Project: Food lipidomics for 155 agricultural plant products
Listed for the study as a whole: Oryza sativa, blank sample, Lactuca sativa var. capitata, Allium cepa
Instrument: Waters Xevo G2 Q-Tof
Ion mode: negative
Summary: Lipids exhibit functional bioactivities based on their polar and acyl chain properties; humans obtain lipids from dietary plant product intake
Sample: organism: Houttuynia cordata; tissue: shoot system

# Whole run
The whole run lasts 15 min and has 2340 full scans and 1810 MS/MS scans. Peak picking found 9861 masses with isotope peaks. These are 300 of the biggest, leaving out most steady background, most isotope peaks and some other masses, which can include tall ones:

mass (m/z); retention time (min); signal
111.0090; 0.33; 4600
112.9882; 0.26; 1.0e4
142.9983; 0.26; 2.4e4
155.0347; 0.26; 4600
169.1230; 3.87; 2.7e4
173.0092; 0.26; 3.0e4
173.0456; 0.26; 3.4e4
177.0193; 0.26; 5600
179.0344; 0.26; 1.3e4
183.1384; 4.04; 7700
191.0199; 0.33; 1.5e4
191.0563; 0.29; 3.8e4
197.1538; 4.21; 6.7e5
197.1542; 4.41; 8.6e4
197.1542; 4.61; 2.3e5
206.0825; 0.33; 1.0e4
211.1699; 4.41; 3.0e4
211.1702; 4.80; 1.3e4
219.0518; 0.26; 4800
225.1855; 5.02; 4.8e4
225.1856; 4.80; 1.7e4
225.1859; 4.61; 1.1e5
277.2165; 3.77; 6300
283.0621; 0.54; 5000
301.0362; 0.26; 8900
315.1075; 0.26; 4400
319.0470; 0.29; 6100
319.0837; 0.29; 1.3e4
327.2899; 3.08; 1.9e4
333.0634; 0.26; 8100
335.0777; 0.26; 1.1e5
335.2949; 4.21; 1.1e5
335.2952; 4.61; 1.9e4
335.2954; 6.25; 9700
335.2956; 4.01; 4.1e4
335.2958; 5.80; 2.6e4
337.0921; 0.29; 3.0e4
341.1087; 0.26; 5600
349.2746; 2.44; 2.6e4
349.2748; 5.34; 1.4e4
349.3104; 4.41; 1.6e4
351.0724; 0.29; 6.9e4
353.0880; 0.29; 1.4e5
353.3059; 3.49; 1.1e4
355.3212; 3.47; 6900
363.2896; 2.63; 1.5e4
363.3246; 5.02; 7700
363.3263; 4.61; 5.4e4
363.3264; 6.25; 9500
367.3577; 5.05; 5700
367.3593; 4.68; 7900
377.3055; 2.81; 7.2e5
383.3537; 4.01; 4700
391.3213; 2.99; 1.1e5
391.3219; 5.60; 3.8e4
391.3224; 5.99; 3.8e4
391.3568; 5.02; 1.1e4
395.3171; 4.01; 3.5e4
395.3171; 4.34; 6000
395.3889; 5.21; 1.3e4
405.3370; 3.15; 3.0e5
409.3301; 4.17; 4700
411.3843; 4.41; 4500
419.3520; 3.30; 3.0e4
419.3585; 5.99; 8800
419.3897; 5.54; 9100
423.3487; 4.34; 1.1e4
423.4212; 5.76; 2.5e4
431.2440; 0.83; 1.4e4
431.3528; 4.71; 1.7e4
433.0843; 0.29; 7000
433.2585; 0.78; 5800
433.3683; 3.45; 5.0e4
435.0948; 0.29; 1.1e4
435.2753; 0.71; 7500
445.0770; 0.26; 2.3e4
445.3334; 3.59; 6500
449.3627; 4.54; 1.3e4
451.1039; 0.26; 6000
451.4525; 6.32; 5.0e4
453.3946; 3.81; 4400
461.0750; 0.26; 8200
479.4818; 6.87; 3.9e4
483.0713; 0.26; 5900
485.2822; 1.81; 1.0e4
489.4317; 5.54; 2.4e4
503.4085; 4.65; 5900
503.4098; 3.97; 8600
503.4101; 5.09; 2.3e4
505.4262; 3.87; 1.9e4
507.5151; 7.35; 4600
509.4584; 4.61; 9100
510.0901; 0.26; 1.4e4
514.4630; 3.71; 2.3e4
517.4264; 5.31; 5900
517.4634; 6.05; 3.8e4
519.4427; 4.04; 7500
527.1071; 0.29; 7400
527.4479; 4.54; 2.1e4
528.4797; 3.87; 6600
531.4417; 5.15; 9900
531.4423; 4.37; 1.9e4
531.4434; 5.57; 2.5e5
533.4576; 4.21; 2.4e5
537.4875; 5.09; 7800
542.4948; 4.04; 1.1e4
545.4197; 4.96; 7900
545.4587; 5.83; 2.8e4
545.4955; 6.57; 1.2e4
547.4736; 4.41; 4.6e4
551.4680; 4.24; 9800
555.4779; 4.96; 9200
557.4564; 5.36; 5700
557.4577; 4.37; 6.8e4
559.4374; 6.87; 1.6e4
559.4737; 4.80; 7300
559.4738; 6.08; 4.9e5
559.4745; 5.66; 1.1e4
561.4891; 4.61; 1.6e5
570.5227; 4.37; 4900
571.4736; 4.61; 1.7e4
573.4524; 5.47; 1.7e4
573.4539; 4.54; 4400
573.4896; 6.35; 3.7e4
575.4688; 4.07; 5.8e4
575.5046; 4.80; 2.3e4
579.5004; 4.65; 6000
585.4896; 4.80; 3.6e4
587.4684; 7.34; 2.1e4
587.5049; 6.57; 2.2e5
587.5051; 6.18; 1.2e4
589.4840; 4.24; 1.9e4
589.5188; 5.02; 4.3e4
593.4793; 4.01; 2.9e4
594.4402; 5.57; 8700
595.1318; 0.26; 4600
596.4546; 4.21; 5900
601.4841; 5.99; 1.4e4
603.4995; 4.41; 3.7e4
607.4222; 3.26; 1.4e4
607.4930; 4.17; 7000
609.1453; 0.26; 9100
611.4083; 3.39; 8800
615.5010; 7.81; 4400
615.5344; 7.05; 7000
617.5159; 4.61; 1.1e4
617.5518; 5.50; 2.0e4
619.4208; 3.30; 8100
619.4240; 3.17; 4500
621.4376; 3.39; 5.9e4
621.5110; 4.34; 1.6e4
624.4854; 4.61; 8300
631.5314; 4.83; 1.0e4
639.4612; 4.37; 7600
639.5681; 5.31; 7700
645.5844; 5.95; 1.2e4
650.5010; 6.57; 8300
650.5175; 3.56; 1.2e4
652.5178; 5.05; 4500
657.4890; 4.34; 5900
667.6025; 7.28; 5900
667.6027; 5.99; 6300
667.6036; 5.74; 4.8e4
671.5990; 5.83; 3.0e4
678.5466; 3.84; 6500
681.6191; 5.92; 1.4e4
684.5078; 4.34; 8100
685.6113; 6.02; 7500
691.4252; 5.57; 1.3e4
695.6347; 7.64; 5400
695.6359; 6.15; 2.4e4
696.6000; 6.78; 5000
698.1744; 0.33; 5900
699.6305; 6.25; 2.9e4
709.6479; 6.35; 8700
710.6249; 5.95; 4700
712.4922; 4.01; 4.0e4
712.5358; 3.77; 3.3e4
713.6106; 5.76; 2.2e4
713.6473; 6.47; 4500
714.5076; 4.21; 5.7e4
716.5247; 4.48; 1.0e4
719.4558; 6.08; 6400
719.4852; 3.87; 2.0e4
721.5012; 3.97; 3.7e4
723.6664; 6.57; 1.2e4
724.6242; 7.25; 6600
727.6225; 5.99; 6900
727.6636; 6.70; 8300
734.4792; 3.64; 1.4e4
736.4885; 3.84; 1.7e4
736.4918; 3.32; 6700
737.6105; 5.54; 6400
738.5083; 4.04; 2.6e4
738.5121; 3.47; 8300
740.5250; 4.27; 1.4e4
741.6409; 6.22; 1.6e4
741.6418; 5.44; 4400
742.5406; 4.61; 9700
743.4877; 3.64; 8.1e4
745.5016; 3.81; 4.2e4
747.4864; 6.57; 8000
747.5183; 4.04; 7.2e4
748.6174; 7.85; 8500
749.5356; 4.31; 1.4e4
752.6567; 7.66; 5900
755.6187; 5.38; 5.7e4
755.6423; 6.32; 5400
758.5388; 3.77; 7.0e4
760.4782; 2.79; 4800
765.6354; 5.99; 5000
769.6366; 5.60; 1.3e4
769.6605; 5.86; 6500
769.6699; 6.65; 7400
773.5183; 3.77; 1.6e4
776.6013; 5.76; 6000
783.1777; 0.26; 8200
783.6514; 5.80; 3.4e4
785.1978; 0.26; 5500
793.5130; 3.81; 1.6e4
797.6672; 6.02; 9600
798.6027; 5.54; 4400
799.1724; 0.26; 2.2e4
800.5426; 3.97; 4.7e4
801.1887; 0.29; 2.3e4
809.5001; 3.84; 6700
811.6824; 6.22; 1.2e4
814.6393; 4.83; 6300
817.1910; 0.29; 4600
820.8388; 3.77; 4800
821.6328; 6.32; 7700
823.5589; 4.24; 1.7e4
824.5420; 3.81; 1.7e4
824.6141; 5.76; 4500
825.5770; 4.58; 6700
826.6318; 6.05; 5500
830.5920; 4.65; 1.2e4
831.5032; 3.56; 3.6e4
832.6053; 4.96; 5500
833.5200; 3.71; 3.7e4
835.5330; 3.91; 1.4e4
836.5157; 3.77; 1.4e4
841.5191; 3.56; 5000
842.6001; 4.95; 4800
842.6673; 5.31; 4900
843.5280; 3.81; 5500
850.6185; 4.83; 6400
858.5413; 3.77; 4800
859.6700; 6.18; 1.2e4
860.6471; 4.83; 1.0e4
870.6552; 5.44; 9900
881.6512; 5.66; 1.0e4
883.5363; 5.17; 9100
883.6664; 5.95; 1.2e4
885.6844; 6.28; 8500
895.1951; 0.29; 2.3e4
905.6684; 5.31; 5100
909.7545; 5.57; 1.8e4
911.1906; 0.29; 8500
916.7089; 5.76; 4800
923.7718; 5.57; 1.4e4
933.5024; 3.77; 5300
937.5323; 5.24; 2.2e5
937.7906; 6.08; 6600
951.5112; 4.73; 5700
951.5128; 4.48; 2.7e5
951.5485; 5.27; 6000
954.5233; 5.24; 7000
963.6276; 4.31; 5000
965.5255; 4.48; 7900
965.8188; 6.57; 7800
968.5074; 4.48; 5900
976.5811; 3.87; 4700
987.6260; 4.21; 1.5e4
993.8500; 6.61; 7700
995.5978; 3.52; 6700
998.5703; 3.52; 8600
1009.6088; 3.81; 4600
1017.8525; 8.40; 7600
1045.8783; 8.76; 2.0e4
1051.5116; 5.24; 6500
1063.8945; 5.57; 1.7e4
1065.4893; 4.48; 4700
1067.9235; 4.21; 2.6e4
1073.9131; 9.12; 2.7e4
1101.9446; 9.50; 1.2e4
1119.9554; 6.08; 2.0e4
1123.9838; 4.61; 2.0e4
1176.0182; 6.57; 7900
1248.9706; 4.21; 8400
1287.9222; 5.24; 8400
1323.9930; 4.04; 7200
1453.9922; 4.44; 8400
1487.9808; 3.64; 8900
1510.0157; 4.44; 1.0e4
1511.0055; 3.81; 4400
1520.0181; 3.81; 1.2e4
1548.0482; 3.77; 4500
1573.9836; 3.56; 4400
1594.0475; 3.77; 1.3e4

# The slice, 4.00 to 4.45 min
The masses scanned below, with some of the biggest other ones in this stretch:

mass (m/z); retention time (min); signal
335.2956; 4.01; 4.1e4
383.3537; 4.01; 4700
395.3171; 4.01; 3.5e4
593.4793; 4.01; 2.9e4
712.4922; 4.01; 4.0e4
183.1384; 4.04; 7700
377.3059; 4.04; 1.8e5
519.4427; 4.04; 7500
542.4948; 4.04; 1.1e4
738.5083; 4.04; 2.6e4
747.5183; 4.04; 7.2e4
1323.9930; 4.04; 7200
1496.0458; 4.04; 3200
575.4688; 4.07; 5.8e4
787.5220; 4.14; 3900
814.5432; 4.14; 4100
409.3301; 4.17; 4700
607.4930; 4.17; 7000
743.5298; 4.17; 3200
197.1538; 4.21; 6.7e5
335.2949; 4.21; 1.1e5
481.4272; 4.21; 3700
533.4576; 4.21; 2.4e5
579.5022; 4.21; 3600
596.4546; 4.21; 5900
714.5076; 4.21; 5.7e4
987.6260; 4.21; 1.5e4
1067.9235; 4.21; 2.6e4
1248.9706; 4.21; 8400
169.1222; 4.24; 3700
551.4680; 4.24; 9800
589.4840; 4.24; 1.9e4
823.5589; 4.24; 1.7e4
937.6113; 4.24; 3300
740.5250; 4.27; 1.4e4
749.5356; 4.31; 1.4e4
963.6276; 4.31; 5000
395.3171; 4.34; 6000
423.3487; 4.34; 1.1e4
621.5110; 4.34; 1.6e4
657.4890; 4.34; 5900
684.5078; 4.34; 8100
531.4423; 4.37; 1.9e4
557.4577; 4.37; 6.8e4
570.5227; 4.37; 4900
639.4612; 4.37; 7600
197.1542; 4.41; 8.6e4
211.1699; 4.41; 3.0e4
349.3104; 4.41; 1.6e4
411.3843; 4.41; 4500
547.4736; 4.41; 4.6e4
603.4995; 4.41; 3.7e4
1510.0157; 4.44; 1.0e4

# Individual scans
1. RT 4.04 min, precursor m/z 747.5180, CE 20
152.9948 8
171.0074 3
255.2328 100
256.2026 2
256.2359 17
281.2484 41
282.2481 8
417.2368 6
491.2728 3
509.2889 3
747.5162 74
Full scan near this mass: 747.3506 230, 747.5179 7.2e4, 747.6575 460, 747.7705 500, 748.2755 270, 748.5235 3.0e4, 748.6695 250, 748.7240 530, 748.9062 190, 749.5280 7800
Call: Fragments are those of a phosphatidylglycerol (or its isomer BMP). Mass fits PG 16:0_18:1, C40H77O10P, as [M-H]-. Chain lengths come from the fragments; sn-positions and double-bond positions are open.
Peaks: 747.5162 precursor; 281.2484 C18H33O2-; 255.2328 C16H31O2-; 152.9948 C3H6O5P-

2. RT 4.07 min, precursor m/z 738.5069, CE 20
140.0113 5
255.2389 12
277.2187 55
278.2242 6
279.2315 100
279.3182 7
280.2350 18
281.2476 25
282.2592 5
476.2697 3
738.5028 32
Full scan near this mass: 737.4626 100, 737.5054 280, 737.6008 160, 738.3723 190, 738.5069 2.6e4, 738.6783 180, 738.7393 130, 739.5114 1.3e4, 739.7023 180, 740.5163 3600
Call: Lipid: PE 18:2_18:2 (C41H74NO8P, [M-H]-).
Peaks: 738.5028 precursor; 281.2476 C18H33O2-; 279.2315 C18H31O2-; 277.2187 C18H29O2-; 140.0113 C2H7NO4P-

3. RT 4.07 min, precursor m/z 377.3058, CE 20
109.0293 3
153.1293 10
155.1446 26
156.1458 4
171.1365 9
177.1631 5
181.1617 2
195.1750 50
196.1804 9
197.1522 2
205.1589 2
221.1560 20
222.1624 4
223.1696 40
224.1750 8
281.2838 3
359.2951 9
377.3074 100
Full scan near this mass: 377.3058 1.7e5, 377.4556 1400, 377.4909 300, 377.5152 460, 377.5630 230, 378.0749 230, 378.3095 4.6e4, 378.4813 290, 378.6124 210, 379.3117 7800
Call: Ion formula C24H41O3-; adduct and structure open.
Peaks: 377.3074 precursor; 359.2951 C24H39O2-; 281.2838 C19H37O-; 223.1696 C14H23O2-; 205.1589 C14H21O-; 195.1750 C13H23O-; 155.1446 C10H19O-; 109.0293 C6H5O2-

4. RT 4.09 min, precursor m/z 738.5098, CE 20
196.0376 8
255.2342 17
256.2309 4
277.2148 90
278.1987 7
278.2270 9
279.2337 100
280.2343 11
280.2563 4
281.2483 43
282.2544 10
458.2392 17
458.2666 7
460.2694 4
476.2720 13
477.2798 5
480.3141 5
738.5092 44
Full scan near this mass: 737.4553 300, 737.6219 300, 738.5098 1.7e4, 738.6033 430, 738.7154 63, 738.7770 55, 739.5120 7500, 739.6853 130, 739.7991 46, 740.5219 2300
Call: phosphatidylethanolamine; PE 36:4; C41H74NO8P; [M-H]-. Only the total of carbons and double bonds is known.
Peaks: 738.5092 precursor; 477.2798 C27H42O5P-; 476.2720 C27H41O5P-•; 458.2666 C23H41NO6P-; 281.2483 C18H33O2-; 279.2337 C18H31O2-; 255.2342 C16H31O2-; 196.0376 C5H11NO5P-

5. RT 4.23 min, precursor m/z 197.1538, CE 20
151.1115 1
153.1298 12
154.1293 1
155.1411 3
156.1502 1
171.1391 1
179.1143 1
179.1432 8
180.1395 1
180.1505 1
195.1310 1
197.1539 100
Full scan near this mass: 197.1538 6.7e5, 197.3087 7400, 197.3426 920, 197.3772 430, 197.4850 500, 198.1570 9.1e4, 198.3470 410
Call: Ion formula C12H21O2-; adduct and structure open. A better scan would help confirm this.

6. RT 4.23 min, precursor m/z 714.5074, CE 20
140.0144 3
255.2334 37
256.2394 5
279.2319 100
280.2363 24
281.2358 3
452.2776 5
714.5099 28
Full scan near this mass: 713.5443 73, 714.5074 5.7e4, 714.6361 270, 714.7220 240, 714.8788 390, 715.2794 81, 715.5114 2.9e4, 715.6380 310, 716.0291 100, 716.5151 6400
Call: Likely formula C39H74NO8P ([M-H]-, ion C39H73NO8P-). Class: Glycerophospholipids.
Peaks: 714.5099 precursor; 452.2776 C21H43NO7P-; 279.2319 C18H31O2-; 255.2334 C16H31O2-

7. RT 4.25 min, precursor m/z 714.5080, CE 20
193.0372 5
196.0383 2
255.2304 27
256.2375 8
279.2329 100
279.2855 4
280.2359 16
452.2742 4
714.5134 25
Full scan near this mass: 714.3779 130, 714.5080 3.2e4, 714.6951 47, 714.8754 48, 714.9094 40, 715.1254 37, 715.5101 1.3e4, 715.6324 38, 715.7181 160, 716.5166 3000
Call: [M-H]- of PE 16:0_18:2, C39H74NO8P (rule-based lipid annotation).
Peaks: 714.5134 precursor; 279.2329 C18H31O2-

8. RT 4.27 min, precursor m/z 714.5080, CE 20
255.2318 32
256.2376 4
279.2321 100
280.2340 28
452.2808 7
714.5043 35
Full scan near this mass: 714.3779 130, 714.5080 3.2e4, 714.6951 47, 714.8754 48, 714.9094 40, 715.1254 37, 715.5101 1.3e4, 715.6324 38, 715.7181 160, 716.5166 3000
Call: phosphatidylethanolamine; PE 16:0_18:2; C39H74NO8P; [M-H]-. Double-bond positions are not determined.
Peaks: 714.5043 precursor; 279.2321 C18H31O2-; 255.2318 C16H31O2-

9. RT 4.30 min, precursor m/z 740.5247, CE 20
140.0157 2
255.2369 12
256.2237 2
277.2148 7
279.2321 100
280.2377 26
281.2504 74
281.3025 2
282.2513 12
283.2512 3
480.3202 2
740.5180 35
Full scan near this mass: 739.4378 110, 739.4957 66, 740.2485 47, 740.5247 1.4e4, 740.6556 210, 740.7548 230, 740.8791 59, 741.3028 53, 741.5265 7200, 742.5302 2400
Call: Ion formula C41H75NO8P-; adduct and structure open. A better scan would help confirm this.

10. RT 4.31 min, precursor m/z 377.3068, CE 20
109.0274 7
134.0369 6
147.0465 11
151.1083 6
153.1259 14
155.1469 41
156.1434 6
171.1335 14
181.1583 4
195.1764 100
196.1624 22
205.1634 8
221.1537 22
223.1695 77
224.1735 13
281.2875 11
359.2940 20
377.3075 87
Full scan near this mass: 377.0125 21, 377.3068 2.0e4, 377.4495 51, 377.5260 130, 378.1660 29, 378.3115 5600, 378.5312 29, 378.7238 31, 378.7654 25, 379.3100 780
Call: Mass differences fit H2O to 359.2940. Small ions: 151.1083 C5H15N2O3-. No formula scored well. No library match.

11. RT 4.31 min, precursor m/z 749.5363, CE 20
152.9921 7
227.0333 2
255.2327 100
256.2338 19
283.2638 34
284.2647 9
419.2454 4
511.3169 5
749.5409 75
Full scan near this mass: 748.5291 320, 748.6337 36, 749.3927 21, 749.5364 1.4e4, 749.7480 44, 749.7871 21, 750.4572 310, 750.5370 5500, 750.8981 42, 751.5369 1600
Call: [M-H]- of PG 16:0_18:0, C40H79O10P; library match, given at the level the spectrum supports.
Peaks: 749.5409 precursor; 283.2638 C18H35O2-; 255.2327 C16H31O2-

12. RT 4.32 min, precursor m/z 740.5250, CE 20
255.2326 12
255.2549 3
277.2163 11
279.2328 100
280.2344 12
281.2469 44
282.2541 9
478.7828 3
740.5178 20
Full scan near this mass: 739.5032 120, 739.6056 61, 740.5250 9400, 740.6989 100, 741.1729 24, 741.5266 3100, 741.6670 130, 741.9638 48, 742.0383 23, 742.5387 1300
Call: [M-H]- of PE 18:1_18:2, C41H76NO8P (rule-based lipid annotation). Double-bond positions are not determined.
Peaks: 740.5178 precursor; 281.2469 C18H33O2-; 279.2328 C18H31O2-; 277.2163 C18H29O2-; 255.2326 C16H31O2-

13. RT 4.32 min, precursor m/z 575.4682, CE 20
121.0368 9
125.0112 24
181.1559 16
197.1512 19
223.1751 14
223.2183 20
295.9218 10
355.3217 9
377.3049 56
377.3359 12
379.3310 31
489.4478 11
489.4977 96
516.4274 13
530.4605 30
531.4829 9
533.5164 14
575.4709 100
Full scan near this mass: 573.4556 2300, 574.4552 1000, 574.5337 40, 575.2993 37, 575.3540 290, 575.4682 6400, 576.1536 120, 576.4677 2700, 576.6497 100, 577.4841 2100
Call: Best ion formula, uncertain: C36H63O5-. Another ion of the same compound would help confirm this. Much of the strong signal is not assigned to this ion.

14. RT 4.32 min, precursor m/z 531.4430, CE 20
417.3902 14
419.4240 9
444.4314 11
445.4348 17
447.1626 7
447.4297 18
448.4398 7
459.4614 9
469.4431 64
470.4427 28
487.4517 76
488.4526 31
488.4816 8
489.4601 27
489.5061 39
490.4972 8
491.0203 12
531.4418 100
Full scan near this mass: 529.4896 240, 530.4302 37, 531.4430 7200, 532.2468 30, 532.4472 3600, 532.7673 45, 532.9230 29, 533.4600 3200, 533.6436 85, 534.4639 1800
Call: Best ion formula, uncertain: C34H59O4-.

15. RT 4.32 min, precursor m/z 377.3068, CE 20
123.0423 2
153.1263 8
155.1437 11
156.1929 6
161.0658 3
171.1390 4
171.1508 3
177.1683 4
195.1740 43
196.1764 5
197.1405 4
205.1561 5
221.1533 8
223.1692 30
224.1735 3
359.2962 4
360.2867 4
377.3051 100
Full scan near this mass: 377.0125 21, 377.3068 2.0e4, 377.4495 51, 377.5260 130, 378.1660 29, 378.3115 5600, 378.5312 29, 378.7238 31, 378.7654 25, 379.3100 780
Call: Candidate ion formulas, none certain: C24H41O3-, score 0.90. If C24H41O3-: assigned ions: 359.2962 C24H39O2-, 223.1692 C14H23O2-, 221.1533 C14H21O2-, 195.1740 C13H23O-, 171.1390 C10H19O2-, 155.1437 C10H19O-. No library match.

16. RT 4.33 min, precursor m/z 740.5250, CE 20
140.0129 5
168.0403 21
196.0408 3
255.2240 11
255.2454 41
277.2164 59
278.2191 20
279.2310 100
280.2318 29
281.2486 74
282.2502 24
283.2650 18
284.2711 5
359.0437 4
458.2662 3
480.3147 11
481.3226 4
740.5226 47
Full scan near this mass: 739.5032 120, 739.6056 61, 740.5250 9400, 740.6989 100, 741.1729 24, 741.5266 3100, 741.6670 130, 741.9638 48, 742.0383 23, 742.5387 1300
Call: The fragments point to phosphatidylethanolamine: PE 18:1_18:2, C41H76NO8P, [M-H]-.
Peaks: 740.5226 precursor; 283.2650 C18H35O2-; 281.2486 C18H33O2-; 279.2310 C18H31O2-; 277.2164 C18H29O2-

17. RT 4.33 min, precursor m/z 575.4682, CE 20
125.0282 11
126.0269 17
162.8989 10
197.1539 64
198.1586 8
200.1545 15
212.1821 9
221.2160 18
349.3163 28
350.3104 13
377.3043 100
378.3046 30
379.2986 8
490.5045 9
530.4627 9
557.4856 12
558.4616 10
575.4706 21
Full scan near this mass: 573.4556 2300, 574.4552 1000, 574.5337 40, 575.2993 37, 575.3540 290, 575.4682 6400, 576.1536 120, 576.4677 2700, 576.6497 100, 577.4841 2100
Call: Best ion formula, uncertain: C36H63O5-. Another ion of the same compound would help confirm this.
Peaks: 575.4706 precursor; 377.3043 C24H41O3-; 197.1539 C12H21O2-

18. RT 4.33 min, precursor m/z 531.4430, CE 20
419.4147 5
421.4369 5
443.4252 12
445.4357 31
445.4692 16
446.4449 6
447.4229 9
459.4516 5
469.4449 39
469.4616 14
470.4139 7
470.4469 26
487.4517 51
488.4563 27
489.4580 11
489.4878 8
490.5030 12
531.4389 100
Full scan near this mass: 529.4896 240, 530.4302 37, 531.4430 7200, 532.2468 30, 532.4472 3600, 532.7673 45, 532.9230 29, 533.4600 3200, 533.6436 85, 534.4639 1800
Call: Best ion formula, uncertain: C34H59O4-.

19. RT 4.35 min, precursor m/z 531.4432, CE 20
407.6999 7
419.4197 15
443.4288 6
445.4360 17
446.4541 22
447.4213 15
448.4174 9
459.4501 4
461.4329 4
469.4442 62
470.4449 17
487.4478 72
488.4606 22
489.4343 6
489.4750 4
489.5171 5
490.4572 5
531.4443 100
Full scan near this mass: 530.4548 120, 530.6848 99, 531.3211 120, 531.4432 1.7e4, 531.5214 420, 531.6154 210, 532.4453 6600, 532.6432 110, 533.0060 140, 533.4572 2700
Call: Best ion formula, uncertain: C34H59O4-. A better scan would help confirm this.

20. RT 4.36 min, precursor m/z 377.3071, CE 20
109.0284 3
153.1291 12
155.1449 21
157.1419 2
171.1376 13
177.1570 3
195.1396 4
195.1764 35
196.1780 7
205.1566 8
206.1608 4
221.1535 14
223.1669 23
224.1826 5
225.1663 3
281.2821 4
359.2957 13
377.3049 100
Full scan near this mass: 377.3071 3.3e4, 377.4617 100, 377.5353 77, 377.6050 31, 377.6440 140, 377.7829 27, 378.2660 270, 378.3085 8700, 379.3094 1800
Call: Ion formula C24H41O3-; adduct and structure open.
Peaks: 377.3049 precursor; 359.2957 C24H39O2-; 221.1535 C14H21O2-; 195.1764 C13H23O-; 195.1396 C12H19O2-; 171.1376 C10H19O2-; 155.1449 C10H19O-; 153.1291 C10H17O-; 109.0284 C6H5O2-

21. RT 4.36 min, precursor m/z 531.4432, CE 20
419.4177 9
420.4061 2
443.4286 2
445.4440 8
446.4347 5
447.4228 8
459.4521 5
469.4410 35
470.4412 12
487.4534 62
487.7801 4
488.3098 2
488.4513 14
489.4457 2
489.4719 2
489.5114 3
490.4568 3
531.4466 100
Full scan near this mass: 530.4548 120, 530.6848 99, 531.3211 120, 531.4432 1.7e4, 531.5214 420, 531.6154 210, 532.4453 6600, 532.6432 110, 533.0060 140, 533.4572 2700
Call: Mass differences fit CO2 to 487.4534, C3H2O3 to 445.4440. Candidate ion formulas, none certain: C34H59O4-, score 0.39. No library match.

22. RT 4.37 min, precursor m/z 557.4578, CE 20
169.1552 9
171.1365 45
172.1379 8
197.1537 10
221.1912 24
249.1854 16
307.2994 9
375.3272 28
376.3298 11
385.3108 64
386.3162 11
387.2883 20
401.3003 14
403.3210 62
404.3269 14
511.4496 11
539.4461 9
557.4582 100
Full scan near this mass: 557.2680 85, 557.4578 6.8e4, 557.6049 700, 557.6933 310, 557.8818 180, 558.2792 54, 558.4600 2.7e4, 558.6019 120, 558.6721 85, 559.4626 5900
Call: Ion formula C36H61O4-; adduct and structure open.
Peaks: 557.4582 precursor; 539.4461 C36H59O3-; 511.4496 C35H59O2-; 403.3210 C26H43O3-; 387.2883 C25H39O3-; 385.3108 C26H41O2-; 375.3272 C25H43O2-; 307.2994 C21H39O-; 249.1854 C16H25O2-; 221.1912 C15H25O-; 197.1537 C12H21O2-

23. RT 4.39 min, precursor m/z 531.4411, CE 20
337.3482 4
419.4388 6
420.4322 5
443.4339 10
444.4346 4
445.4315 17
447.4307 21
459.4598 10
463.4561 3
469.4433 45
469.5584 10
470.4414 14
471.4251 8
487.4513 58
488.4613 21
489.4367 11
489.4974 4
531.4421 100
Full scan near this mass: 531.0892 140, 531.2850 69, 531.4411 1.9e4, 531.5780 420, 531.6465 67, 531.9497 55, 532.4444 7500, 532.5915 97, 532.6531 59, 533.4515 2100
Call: Best ion formula, uncertain: C34H59O4-.

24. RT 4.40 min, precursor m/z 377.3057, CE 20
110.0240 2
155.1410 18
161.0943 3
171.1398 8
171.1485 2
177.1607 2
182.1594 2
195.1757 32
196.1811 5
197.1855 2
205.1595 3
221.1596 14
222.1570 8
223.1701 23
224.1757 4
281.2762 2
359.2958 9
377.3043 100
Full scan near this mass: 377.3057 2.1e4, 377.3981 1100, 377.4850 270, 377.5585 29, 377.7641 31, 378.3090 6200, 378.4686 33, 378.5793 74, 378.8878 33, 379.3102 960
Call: Mass differences fit H2O to 359.2958. Small ions: 171.1398 C10H19O2-, 110.0240 C5H4NO2-. No formula scored well. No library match.

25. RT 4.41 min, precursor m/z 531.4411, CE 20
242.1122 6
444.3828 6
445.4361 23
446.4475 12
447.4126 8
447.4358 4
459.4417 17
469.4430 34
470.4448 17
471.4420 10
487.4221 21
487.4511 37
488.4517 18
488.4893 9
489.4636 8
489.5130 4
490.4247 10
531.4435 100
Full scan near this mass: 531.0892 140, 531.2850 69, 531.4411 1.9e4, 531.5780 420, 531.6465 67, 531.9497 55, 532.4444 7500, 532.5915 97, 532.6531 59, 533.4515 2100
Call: Best ion formula, uncertain: C34H59O4-.

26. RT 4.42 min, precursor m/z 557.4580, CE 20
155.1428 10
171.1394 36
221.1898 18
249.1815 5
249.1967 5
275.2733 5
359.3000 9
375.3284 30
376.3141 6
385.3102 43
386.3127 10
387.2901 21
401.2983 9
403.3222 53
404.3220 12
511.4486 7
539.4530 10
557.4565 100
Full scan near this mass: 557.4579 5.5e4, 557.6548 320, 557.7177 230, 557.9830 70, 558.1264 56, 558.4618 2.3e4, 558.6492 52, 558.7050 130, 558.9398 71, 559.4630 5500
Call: Ion formula C36H61O4-; adduct and structure open.
Peaks: 557.4565 precursor; 511.4486 C35H59O2-; 403.3222 C26H43O3-; 387.2901 C25H39O3-; 385.3102 C26H41O2-; 375.3284 C25H43O2-; 275.2733 C20H35-; 221.1898 C15H25O-; 171.1394 C10H19O2-

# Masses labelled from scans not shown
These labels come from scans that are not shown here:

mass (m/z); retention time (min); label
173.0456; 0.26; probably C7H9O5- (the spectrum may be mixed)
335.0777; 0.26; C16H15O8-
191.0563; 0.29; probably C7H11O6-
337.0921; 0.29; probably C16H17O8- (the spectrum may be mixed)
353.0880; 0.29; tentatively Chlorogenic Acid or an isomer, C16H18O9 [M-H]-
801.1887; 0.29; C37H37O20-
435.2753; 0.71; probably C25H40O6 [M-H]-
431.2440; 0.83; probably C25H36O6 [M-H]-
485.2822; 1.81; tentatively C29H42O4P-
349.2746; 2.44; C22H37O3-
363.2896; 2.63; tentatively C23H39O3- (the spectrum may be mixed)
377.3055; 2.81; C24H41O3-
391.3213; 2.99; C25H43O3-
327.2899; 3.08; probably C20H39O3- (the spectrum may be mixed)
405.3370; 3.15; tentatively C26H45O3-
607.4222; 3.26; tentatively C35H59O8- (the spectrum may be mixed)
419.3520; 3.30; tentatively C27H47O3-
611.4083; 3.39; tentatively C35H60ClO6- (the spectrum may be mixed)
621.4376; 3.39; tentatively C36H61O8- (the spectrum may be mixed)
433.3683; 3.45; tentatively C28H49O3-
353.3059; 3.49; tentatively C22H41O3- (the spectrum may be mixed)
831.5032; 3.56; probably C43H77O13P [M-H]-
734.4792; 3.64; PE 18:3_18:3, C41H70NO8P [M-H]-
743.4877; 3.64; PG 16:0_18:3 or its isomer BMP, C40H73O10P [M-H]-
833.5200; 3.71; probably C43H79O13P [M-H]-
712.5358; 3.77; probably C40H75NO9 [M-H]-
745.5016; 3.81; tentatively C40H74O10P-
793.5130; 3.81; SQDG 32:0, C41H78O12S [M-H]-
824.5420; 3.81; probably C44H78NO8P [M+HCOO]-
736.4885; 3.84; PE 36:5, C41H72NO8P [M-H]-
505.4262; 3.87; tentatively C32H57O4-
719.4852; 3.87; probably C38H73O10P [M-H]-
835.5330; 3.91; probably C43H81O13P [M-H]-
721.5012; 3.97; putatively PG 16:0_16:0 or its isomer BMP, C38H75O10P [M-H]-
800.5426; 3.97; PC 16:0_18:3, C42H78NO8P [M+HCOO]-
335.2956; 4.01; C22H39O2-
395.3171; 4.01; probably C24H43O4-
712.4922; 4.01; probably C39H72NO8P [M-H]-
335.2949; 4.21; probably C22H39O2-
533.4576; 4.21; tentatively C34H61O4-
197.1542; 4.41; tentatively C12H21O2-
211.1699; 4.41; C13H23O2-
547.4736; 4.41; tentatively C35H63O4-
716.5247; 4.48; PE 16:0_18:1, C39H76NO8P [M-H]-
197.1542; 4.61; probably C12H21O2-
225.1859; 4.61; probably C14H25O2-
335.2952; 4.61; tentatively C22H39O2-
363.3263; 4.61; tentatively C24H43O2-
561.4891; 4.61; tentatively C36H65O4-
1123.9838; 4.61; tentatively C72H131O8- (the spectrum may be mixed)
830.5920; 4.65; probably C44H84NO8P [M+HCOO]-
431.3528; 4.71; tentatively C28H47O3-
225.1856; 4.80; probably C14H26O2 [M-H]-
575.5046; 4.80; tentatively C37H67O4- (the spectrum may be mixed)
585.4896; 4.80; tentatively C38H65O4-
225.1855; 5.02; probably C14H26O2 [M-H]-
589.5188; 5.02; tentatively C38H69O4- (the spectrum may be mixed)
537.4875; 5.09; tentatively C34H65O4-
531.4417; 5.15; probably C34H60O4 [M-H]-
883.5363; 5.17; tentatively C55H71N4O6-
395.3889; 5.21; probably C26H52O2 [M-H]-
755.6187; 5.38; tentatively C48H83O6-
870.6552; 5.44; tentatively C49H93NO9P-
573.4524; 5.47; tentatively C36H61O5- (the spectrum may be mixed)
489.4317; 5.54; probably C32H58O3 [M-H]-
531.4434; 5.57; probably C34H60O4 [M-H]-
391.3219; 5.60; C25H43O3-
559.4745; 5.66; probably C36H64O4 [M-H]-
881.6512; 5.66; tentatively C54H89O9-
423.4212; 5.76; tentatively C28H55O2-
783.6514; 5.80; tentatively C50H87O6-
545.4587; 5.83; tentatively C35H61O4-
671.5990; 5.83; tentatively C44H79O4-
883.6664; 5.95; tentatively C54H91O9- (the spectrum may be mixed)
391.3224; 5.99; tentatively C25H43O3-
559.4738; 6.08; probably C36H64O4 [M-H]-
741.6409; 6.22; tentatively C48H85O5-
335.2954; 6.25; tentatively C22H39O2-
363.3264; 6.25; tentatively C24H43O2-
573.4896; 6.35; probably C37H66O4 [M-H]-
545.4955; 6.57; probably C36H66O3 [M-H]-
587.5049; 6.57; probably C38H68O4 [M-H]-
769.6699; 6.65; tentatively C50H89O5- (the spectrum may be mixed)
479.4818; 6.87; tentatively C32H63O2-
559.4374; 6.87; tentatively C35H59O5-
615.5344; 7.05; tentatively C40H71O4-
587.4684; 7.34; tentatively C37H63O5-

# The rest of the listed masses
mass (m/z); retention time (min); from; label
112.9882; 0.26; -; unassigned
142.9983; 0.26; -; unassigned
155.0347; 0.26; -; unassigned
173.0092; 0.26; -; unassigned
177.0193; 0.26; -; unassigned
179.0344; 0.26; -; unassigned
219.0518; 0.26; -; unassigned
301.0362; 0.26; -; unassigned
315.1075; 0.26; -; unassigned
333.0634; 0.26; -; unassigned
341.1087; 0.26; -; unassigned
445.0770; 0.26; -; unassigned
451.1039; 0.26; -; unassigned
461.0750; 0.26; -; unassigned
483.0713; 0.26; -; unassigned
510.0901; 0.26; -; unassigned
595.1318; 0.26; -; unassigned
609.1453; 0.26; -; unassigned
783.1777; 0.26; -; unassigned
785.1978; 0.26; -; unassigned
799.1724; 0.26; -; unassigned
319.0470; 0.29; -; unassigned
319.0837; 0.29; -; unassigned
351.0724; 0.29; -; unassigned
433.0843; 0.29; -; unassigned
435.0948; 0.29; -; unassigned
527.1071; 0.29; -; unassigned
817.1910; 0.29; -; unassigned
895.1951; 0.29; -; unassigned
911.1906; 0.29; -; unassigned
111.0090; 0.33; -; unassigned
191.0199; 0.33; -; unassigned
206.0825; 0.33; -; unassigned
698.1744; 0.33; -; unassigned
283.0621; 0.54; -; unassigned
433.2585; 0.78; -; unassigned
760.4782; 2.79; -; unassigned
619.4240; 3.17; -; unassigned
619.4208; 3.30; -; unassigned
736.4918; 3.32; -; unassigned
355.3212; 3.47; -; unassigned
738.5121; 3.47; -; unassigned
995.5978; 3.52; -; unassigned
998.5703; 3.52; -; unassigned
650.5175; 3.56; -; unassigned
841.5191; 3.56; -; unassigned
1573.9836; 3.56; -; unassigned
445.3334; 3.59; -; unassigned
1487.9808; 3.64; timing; probably [2M-H]- of the molecule that gives 743.4877 (PG 16:0_18:3 or its isomer BMP)
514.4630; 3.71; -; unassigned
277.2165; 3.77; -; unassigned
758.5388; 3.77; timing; probably [M+HCOO]- of the molecule that gives 712.5358 (C40H75NO9)
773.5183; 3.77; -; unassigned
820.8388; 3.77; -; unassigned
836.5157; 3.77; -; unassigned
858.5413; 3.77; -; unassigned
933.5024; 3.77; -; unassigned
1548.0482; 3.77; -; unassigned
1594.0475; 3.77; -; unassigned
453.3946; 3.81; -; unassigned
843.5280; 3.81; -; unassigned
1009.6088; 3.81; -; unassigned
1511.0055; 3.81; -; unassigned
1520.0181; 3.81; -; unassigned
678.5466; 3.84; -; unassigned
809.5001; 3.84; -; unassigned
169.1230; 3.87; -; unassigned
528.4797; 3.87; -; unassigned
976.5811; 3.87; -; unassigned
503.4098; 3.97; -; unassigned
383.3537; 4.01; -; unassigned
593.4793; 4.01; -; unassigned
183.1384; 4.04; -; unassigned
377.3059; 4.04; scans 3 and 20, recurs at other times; C24H41O3- (perhaps background, or a peak's tail)
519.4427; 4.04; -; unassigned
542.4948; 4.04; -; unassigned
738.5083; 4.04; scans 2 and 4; PE 18:2_18:2, C41H74NO8P [M-H]-
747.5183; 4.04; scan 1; PG 16:0_18:1 or its isomer BMP, C40H77O10P [M-H]-
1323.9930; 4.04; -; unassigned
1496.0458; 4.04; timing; probably [2M-H]- of the molecule that gives 747.5183 (PG 16:0_18:1 or its isomer BMP)
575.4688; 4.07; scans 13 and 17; tentatively C36H63O5- (the spectrum may be mixed)
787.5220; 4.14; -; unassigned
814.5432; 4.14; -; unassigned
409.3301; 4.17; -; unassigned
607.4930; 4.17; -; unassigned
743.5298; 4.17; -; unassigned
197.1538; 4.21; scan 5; probably C12H21O2-
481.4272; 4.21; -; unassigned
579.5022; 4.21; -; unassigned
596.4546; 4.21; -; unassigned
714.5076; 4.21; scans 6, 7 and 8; PE 16:0_18:2, C39H74NO8P [M-H]-
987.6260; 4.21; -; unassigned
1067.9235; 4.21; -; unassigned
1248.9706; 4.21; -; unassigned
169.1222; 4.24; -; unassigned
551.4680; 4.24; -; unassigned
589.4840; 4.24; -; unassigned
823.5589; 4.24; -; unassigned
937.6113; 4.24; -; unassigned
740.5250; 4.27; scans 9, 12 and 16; PE 18:1_18:2, C41H76NO8P [M-H]-
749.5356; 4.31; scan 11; putatively PG 16:0_18:0 or its isomer BMP, C40H79O10P [M-H]-
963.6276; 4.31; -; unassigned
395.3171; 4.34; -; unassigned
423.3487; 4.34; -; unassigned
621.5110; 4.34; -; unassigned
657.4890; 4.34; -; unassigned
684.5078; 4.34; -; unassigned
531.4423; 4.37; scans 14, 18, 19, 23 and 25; tentatively C34H59O4-
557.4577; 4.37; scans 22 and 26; C36H61O4-
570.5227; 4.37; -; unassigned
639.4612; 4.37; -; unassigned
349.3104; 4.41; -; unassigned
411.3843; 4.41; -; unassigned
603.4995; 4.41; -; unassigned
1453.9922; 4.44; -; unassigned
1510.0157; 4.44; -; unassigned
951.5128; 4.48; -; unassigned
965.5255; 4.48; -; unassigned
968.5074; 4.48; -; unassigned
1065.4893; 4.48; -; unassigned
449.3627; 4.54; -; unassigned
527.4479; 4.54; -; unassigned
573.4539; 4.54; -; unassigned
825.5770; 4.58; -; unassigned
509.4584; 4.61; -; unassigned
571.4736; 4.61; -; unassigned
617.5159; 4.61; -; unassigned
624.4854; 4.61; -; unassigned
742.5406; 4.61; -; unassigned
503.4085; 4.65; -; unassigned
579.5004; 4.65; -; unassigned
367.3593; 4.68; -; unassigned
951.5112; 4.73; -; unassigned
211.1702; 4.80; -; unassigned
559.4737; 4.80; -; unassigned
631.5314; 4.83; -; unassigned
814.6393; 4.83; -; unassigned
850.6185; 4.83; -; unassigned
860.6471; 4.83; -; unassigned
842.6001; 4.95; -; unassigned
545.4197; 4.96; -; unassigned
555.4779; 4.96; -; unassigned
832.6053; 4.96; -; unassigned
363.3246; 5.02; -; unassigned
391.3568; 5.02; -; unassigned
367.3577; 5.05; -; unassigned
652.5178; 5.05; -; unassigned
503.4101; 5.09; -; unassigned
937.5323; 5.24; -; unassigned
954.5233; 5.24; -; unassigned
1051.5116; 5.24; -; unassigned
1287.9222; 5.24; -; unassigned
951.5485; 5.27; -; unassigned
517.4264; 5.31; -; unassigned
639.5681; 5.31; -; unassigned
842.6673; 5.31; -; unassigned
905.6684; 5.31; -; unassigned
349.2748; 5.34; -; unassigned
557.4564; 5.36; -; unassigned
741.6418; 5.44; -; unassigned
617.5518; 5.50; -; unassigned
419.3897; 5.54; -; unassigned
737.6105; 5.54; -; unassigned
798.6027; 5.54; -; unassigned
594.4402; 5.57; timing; probably [M+NO3]- of the molecule that gives 531.4434 (C34H60O4)
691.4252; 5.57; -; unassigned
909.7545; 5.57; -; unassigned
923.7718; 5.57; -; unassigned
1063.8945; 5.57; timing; probably [2M-H]- of the molecule that gives 531.4434 (C34H60O4)
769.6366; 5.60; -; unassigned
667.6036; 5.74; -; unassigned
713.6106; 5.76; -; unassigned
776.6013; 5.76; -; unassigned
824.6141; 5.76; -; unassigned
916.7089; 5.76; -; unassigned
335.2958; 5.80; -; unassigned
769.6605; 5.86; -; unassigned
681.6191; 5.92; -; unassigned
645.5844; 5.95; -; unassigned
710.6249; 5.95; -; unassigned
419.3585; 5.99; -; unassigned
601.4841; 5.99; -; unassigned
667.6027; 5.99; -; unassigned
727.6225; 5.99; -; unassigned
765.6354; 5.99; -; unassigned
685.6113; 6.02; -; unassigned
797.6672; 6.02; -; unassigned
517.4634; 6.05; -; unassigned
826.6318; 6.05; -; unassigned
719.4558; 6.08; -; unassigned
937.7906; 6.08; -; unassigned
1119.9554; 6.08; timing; probably [2M-H]- of the molecule that gives 559.4738 (C36H64O4)
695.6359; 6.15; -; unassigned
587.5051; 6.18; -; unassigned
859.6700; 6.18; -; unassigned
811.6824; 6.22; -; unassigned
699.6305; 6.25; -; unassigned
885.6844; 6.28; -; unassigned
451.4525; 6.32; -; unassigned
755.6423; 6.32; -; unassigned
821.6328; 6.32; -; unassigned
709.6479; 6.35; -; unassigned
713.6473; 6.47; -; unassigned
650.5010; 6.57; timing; probably [M+NO3]- of the molecule that gives 587.5049 (C38H68O4)
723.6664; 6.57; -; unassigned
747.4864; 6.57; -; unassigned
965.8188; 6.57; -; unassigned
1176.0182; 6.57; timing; probably [2M-H]- of the molecule that gives 587.5049 (C38H68O4)
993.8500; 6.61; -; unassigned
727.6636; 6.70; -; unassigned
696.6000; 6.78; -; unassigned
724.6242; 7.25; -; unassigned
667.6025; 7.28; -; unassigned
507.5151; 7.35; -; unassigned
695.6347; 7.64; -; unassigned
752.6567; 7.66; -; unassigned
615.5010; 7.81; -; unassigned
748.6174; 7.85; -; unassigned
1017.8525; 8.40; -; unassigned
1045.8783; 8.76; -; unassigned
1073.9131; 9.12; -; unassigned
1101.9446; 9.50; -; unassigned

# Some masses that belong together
- At 3.64 min, 2 masses probably come from one molecule, PG 16:0_18:3 or its isomer BMP (C40H73O10P): 743.4877 [M-H]- and 1487.9808 [2M-H]-.
- At 3.77 min, 2 masses probably come from one molecule, C40H75NO9: 712.5358 [M-H]- and 758.5388 [M+HCOO]-.
- At 4.04 min, 2 masses probably come from one molecule, PG 16:0_18:1 or its isomer BMP (C40H77O10P): 747.5183 [M-H]- and 1496.0458 [2M-H]-.
- At 5.57 min, 3 masses probably come from one molecule, C34H60O4: 531.4434 [M-H]-, 594.4402 [M+NO3]- and 1063.8945 [2M-H]-.
- At 6.08 min, 2 masses probably come from one molecule, C36H64O4: 559.4738 [M-H]- and 1119.9554 [2M-H]-.
- At 6.57 min, 3 masses probably come from one molecule, C38H68O4: 587.5049 [M-H]-, 650.5010 [M+NO3]- and 1176.0182 [2M-H]-.